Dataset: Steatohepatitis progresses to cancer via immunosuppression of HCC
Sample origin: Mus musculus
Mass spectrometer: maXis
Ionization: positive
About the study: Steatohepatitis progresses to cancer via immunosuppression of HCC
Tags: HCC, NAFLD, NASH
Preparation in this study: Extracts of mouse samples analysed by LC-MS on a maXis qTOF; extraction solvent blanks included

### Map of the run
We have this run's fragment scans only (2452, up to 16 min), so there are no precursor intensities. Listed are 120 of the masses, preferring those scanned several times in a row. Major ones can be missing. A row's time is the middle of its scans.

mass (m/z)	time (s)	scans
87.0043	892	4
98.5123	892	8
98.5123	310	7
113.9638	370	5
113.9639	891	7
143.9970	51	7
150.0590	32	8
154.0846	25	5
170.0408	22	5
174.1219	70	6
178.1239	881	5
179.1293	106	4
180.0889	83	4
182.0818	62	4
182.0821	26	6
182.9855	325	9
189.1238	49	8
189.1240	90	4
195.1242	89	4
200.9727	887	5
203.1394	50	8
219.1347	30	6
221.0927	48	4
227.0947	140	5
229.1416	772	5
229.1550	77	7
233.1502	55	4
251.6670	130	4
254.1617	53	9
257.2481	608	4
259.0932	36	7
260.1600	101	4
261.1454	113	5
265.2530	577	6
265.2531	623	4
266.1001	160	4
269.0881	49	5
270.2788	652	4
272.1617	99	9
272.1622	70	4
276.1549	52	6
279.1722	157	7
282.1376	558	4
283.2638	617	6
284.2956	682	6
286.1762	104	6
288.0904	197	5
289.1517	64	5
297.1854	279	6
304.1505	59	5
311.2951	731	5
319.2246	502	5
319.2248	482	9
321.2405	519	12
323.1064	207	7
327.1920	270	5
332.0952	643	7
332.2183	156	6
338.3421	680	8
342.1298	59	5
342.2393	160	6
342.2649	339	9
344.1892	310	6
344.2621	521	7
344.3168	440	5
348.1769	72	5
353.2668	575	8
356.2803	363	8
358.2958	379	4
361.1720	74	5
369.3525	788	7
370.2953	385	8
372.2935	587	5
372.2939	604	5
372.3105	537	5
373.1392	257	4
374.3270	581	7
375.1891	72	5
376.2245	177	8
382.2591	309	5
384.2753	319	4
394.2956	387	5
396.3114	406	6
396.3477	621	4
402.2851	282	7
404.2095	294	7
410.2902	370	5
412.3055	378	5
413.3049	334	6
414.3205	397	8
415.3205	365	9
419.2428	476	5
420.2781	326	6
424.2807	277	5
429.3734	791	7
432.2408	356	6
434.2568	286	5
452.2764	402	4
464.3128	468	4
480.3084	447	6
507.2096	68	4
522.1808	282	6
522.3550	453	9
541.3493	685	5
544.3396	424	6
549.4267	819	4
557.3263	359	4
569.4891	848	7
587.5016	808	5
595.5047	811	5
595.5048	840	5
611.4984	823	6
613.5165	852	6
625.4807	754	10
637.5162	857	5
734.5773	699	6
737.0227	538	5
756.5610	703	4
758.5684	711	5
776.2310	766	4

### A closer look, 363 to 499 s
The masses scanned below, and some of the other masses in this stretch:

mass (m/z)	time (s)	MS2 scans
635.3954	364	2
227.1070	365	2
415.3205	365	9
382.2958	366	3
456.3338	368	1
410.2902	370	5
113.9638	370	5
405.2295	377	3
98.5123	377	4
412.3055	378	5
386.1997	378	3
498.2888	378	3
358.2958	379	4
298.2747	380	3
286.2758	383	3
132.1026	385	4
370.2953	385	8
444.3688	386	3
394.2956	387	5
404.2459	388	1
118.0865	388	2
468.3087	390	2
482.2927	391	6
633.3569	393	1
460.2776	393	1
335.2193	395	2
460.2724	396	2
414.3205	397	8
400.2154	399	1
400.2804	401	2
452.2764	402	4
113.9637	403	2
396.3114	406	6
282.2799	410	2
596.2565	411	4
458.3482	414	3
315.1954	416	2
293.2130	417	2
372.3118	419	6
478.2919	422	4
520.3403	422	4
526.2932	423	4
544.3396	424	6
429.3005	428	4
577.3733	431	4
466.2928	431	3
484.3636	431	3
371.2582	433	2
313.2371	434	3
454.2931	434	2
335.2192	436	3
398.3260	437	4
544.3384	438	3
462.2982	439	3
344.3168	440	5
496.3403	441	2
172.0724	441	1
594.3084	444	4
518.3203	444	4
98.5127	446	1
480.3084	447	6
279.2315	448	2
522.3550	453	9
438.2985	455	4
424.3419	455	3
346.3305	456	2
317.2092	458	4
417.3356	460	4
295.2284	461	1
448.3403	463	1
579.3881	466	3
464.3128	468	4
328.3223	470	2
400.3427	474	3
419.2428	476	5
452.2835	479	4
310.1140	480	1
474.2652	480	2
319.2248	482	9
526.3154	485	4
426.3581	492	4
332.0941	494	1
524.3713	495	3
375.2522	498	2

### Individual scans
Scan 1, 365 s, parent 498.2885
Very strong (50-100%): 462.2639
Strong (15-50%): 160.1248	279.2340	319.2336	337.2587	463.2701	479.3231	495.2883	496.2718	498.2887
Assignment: Tentatively Taurocholic acid, CC(CCC(=O)NCCS(=O)(=O)O)C1CCC2C3C(O)CC4CC(O)CCC4(C)C3CC(O)C12C or a related isomer (C26H45NO7S, [M+H-H2O]+).

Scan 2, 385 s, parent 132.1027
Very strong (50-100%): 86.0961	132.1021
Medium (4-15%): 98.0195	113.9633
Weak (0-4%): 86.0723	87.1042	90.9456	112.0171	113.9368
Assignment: C6H14NO2+; most likely C6H13NO2 as [M+H]+. No structure assigned. (p = 0.98).
Ranked candidates for C6H13NO2 [M+H]+:
Leucine, CC(C)CC(N)C(=O)O, p=0.45
Isoleucine, CCC(C)C(N)C(=O)O, p=0.10
not listed, p=0.45
Peak assignments:
132.1021 C6H14NO2+ precursor
86.0961 C5H12N+

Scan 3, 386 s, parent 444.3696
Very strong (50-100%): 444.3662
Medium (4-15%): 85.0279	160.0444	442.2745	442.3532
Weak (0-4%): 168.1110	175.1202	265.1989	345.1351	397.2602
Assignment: [M+H]+ of CAR 18:0;O, C25H49NO5 (rule-based lipid annotation).
Peak assignments:
444.3662 C25H50NO5+ precursor
265.1989 C13H29O5+
85.0279 C4H5O2+

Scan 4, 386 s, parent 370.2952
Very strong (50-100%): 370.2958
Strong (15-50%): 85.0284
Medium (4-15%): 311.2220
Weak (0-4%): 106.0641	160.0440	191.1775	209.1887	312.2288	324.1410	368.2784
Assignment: Ion formula C21H40NO4+; adduct and structure open. (p = 0.99).
Peak assignments:
370.2958 C21H40NO4+ precursor
311.2220 C18H31O4+
209.1887 C14H25O+
191.1775 C14H23+
106.0641 C7H8N+
85.0284 C4H5O2+

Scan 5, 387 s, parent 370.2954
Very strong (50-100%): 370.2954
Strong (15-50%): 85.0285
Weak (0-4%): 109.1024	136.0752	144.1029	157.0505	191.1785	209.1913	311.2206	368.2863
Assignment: Fragments are those of a acylcarnitine. Mass fits CAR 14:1, C21H39NO4, as [M+H]+. Double-bond position and branching are not determined.
Peak assignments:
370.2954 C21H40NO4+ precursor
311.2206 C18H31O4+
209.1913 C14H25O+
191.1785 C14H23+
157.0505 C7H9O4+
144.1029 C7H14NO2+
136.0752 C8H10NO+
109.1024 C8H13+
85.0285 C4H5O2+

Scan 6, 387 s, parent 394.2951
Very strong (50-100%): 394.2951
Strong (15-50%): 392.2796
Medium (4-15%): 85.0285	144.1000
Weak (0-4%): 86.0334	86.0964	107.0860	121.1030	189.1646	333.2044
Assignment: Fragments are those of a acylcarnitine. Mass fits CAR 16:3, C23H39NO4, as [M+H]+.
Peak assignments:
394.2951 C23H40NO4+ precursor
189.1646 C14H21+
121.1030 C9H13+
107.0860 C8H11+
86.0964 C5H12N+
85.0285 C4H5O2+

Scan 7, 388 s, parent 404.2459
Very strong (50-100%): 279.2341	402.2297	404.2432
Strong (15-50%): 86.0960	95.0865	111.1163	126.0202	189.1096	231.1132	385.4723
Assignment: Ion formula probably C20H38NO5S+. This scan alone may not settle the call.

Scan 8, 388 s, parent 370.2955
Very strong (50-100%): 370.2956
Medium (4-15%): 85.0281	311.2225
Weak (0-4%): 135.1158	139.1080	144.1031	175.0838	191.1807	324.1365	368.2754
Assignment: CAR 14:1, C21H39NO4, [M+H]+; acylcarnitine by its class-specific fragments.
Peak assignments:
370.2956 C21H40NO4+ precursor
311.2225 C18H31O4+
191.1807 C14H23+
144.1031 C7H14NO2+
135.1158 C10H15+
85.0281 C4H5O2+

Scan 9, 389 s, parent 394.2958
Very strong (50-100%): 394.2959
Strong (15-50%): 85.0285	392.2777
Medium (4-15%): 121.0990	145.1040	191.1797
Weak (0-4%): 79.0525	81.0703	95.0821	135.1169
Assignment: Ion formula C23H40NO4+; adduct and structure open. (p = 1.00).
Peak assignments:
394.2959 C23H40NO4+ precursor
191.1797 C14H23+
135.1169 C10H15+
85.0285 C4H5O2+
81.0703 C6H9+

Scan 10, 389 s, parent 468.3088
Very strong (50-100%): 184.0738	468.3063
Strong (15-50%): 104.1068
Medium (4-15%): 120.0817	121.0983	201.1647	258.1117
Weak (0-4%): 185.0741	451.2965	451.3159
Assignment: [M+H]+ of LPC 14:0, C22H46NO7P (rule-based lipid annotation). Branching and the place of the chain on the backbone are not determined.
Peak assignments:
468.3063 C22H47NO7P+ precursor
258.1117 C8H21NO6P+
201.1647 C15H21+
120.0817 C8H10N+
104.1068 C5H14NO+

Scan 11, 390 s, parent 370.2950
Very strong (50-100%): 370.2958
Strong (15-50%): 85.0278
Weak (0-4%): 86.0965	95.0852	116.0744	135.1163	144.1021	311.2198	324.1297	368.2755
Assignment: Lipid: CAR 14:1 (C21H39NO4, [M+H]+).
Peak assignments:
370.2958 C21H40NO4+ precursor
311.2198 C18H31O4+
144.1021 C7H14NO2+
135.1163 C10H15+
95.0852 C7H11+
86.0965 C5H12N+
85.0278 C4H5O2+

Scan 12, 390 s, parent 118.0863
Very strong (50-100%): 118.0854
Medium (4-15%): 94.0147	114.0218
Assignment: Ion formula C5H12NO2+; adduct and structure open. This scan alone may not settle the call.

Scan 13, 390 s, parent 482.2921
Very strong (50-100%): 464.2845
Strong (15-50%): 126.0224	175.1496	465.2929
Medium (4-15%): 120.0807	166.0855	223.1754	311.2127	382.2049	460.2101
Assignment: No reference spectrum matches. No formula scored well. Precursor loses H2O to 464.2845.

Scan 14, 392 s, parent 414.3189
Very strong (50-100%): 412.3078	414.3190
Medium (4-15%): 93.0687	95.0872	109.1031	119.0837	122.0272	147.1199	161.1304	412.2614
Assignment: Ion formula C23H44NO5+; adduct and structure open. This scan alone may not settle the call.

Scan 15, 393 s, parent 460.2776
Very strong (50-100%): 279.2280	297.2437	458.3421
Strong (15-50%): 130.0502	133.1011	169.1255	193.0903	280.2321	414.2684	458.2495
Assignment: Ion formula probably C23H42NO6S+. This scan alone may not settle the call. (p = 0.81).
Peak assignments:
414.2684 C22H40NO4S+
297.2437 C18H33O3+
193.0903 C8H17O3S+
133.1011 C10H13+
130.0502 C5H8NO3+

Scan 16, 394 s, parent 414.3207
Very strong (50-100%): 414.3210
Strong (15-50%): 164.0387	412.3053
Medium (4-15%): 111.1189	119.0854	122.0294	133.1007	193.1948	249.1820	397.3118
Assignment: Ion formula C23H44NO5+; adduct and structure open. This scan alone may not settle the call.

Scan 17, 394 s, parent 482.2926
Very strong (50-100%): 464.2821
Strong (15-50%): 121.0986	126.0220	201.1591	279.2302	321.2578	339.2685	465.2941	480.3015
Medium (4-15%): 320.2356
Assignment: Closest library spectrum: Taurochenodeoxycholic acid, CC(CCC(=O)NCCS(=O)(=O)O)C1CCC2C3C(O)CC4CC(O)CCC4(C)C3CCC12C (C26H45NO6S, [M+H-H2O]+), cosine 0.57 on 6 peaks; too weak to name it. No formula scored well. Precursor loses H2O to 464.2821.

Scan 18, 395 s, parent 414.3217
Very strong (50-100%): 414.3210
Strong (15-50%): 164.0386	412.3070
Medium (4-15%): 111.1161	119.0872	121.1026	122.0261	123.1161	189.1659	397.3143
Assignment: Ion formula C23H44NO5+; adduct and structure open. This scan alone may not settle the call.

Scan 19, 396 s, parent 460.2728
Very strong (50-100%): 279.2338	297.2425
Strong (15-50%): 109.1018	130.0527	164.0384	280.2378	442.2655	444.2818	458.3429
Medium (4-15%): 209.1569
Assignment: Ion formula probably C23H42NO6S+. (p = 0.83).
Peak assignments:
442.2655 C23H40NO5S+
297.2425 C18H33O3+
279.2338 C18H31O2+
164.0384 C5H10NO3S+
109.1018 C8H13+

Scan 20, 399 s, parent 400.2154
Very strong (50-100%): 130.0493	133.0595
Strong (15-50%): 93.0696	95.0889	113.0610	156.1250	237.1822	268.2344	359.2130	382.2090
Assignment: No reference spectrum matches. No formula scored well.

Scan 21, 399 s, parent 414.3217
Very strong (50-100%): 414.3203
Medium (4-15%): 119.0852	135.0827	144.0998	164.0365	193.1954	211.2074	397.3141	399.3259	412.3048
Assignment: Ion formula probably C23H44NO5+. This scan alone may not settle the call.

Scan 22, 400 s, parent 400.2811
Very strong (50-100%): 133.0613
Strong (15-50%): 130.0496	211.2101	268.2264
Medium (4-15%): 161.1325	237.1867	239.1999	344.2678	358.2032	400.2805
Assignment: Tentatively CCCCCCCCCCCCCC(=O)NCC(=O)NC(CC(N)=O)C(=O)O or a related isomer (C20H37N3O5, [M+H]+). This scan alone may not settle the call. (p = 0.60).
Peak assignments:
400.2805 C20H38N3O5+ precursor
268.2264 C16H30NO2+
239.1999 C15H27O2+
237.1867 C15H25O2+
161.1325 C12H17+
133.0613 C4H9N2O3+
130.0496 C5H8NO3+

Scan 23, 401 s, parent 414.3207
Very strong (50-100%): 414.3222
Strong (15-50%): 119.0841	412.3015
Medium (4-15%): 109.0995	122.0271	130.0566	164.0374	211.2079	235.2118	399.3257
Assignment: Ion formula probably C23H44NO5+. This scan alone may not settle the call.

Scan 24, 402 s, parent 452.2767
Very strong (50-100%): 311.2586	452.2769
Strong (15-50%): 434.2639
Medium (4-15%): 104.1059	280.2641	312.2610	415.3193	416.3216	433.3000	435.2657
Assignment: LPE 16:1, C21H42NO7P, [M+H]+; lysophosphatidylethanolamine by its class-specific fragments. The chain is known only by its carbons and double bonds.
Peak assignments:
452.2769 C21H43NO7P+ precursor
434.2639 C21H41NO6P+
311.2586 C19H35O3+
280.2641 C18H34NO+

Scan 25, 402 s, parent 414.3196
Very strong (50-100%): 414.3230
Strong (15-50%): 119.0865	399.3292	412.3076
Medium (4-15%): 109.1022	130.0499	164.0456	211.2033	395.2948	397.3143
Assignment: Ion formula probably C23H44NO5+. This scan alone may not settle the call.

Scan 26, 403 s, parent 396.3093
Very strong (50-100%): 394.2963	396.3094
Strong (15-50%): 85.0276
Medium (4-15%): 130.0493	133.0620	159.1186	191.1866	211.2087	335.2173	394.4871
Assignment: Ion formula C23H42NO4+; adduct and structure open. This scan alone may not settle the call.

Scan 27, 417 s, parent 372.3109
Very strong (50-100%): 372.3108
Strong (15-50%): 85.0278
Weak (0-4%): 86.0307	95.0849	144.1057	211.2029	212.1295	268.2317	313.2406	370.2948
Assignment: Ion formula C21H42NO4+; adduct and structure open. (p = 0.97). Class: Fatty Acyls.
Peak assignments:
372.3108 C21H42NO4+ precursor
313.2406 C18H33O4+
95.0849 C7H11+
85.0278 C4H5O2+

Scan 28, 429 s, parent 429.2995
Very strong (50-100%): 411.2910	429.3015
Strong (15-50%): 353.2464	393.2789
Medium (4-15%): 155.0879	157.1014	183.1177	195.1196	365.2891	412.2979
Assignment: Ion formula C27H41O4+; adduct and structure open. (p = 0.98).
Peak assignments:
429.3015 C27H41O4+ precursor
411.2910 C27H39O3+
393.2789 C27H37O2+
353.2464 C24H33O2+
183.1177 C14H15+
157.1014 C12H13+

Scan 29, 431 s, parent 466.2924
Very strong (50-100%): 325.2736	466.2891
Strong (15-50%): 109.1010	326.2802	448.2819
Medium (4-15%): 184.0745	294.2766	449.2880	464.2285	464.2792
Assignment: Ion formula C22H45NO7P+; adduct and structure open. (p = 0.96). Class: Glycerophospholipids.
Peak assignments:
466.2891 C22H45NO7P+ precursor
448.2819 C22H43NO6P+
325.2736 C20H37O3+
294.2766 C19H36NO+
109.1010 C8H13+

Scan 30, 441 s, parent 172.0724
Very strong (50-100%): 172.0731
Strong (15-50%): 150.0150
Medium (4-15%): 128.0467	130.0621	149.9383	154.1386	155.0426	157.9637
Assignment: Ion formula probably C6H10N3O3+.

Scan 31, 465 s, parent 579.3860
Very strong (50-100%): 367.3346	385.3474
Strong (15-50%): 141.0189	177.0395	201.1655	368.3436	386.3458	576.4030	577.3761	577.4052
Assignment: Ion formula probably C33H55O8+. (p = 0.82).
Peak assignments:
385.3474 C27H45O+
367.3346 C27H43+
201.1655 C15H21+
177.0395 C6H9O6+
141.0189 C6H5O4+

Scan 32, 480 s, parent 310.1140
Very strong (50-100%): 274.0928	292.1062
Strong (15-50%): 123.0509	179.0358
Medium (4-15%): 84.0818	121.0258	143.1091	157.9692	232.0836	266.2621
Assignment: Ion formula probably C11H20NO9+. (p = 0.86).
Ranked candidates for C11H19NO9 [M+H]+:
Aceneuramic acid, CC(=O)NC(C(O)CC(=O)C(=O)O)C(O)C(O)C(O)CO, p=0.19
CC(=O)NC(C(O)C(O)CO)C1OC(O)(C(=O)O)CC1O, p=0.09
CC(=O)NC1C(O)CC2(OC1C(O)C(O)CO)OC2(O)O, p=0.06
N-acetylneuraminate, CC(=O)NC1C(O)CC(O)(C(=O)O)OC1C(O)C(O)CO, p=0.05
not listed, p=0.61
Peak assignments:
274.0928 C11H16NO7+
232.0836 C9H14NO6+
179.0358 C9H7O4+
84.0818 C5H10N+

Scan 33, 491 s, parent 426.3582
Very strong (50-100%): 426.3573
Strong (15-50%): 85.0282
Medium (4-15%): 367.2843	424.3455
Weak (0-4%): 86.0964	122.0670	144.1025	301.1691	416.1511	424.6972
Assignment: CAR 18:1, C25H47NO4, [M+H]+; acylcarnitine by its class-specific fragments.
Peak assignments:
426.3573 C25H48NO4+ precursor
367.2843 C22H39O4+
144.1025 C7H14NO2+
86.0964 C5H12N+
85.0282 C4H5O2+

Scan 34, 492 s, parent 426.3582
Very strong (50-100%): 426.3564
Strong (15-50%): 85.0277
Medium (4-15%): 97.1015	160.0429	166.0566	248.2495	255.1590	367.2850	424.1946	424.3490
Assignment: Ion formula C25H48NO4+; adduct and structure open. (p = 0.91). Class: Fatty Acyls.
Peak assignments:
426.3564 C25H48NO4+ precursor
367.2850 C22H39O4+
255.1590 C14H23O4+
97.1015 C7H13+
85.0277 C4H5O2+

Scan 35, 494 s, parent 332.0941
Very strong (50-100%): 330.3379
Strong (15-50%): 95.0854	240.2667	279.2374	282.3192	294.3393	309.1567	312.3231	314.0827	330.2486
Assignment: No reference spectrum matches. No formula scored well. Precursor loses H2O to 314.0827.

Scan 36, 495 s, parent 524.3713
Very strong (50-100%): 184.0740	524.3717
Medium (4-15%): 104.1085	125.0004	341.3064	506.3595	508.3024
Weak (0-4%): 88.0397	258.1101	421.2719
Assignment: Lipid: LPC 18:0 (C26H54NO7P, [M+H]+).
Peak assignments:
524.3717 C26H55NO7P+ precursor
506.3595 C26H53NO6P+
421.2719 C21H42O6P+
341.3064 C21H41O3+
125.0004 C2H6O4P+
104.1085 C5H14NO+
88.0397 C3H6NO2+

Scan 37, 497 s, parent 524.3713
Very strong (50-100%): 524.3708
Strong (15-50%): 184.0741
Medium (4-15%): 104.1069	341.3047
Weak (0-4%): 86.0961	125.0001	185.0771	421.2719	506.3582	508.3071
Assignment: LPC 18:0, C26H54NO7P, [M+H]+; lysophosphatidylcholine by its class-specific fragments.
Peak assignments:
524.3708 C26H55NO7P+ precursor
506.3582 C26H53NO6P+
421.2719 C21H42O6P+
341.3047 C21H41O3+
125.0001 C2H6O4P+
104.1069 C5H14NO+

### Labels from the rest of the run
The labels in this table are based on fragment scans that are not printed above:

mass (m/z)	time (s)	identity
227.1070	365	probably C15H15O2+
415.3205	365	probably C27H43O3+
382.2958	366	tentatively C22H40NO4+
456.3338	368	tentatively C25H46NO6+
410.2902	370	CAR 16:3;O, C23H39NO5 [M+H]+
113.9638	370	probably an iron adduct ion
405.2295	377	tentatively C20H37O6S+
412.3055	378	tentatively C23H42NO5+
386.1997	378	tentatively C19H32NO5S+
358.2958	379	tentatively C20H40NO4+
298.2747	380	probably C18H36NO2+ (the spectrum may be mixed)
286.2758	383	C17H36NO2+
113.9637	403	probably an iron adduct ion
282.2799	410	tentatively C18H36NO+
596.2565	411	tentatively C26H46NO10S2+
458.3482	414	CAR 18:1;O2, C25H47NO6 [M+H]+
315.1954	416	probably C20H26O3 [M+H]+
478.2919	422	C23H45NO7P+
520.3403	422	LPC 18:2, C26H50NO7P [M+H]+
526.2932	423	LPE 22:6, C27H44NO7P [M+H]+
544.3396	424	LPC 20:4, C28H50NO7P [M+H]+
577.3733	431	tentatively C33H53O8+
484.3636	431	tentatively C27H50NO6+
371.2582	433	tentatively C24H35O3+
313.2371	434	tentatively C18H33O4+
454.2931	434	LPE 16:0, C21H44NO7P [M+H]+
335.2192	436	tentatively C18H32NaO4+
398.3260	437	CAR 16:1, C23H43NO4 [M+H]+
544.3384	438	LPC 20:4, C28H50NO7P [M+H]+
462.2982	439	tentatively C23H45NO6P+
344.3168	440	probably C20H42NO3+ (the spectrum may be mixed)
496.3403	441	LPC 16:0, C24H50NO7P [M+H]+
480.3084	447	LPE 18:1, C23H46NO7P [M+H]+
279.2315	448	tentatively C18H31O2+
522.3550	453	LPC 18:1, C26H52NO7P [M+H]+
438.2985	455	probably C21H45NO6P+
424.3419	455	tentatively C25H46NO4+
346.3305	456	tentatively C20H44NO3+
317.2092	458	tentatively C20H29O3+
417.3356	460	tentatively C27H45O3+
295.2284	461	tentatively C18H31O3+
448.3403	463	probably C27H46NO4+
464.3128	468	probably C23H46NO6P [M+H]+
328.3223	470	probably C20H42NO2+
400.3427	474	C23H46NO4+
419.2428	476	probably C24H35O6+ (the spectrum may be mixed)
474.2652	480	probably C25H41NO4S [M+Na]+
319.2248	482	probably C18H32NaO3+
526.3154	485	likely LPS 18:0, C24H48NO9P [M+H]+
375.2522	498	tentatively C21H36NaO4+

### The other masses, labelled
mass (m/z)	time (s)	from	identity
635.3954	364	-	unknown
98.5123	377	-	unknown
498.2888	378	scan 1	tentatively Taurocholic acid or an isomer, C26H45NO7S [M+H-H2O]+
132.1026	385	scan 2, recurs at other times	probably C6H13NO2 [M+H]+ (perhaps background, or a peak's tail)
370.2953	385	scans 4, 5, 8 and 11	CAR 14:1, C21H39NO4 [M+H]+
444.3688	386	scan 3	CAR 18:0;O, C25H49NO5 [M+H]+
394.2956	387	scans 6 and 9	CAR 16:3, C23H39NO4 [M+H]+
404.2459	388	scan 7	tentatively C20H38NO5S+
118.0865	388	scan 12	probably C5H12NO2+
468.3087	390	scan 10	LPC 14:0, C22H46NO7P [M+H]+
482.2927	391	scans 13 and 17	unknown
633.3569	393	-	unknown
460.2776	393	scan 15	tentatively C23H42NO6S+
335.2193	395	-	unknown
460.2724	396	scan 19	tentatively C23H42NO6S+
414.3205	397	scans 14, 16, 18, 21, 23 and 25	probably C23H44NO5+
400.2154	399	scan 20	unknown
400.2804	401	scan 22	tentatively CCCCCCCCCCCCCC(=O)NCC(=O)NC(CC(N)=O)C(=O)O or an isomer, C20H37N3O5 [M+H]+
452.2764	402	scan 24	LPE 16:1, C21H42NO7P [M+H]+
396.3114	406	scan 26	probably C23H42NO4+
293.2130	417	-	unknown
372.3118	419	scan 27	C21H42NO4+
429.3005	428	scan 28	C27H41O4+
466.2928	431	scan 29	C22H45NO7P+
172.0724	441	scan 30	tentatively C6H10N3O3+
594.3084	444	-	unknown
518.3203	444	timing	probably [M+Na]+ of the molecule that gives 496.3403 (LPC 16:0)
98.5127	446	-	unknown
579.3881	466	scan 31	tentatively C33H55O8+
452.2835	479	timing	probably [M+H]+ of the molecule that gives 474.2652 (C25H41NO4S)
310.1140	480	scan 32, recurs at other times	tentatively C11H20NO9+ (perhaps background, or a peak's tail)
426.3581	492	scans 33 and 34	CAR 18:1, C25H47NO4 [M+H]+
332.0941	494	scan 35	unknown
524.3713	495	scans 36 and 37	LPC 18:0, C26H54NO7P [M+H]+

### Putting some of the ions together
- At 441 s, 2 masses probably come from one molecule, LPC 16:0 (C24H50NO7P): 496.3403 [M+H]+ and 518.3203 [M+Na]+.
- At 480 s, 2 masses probably come from one molecule, C25H41NO4S: 474.2652 [M+Na]+ and 452.2835 [M+H]+.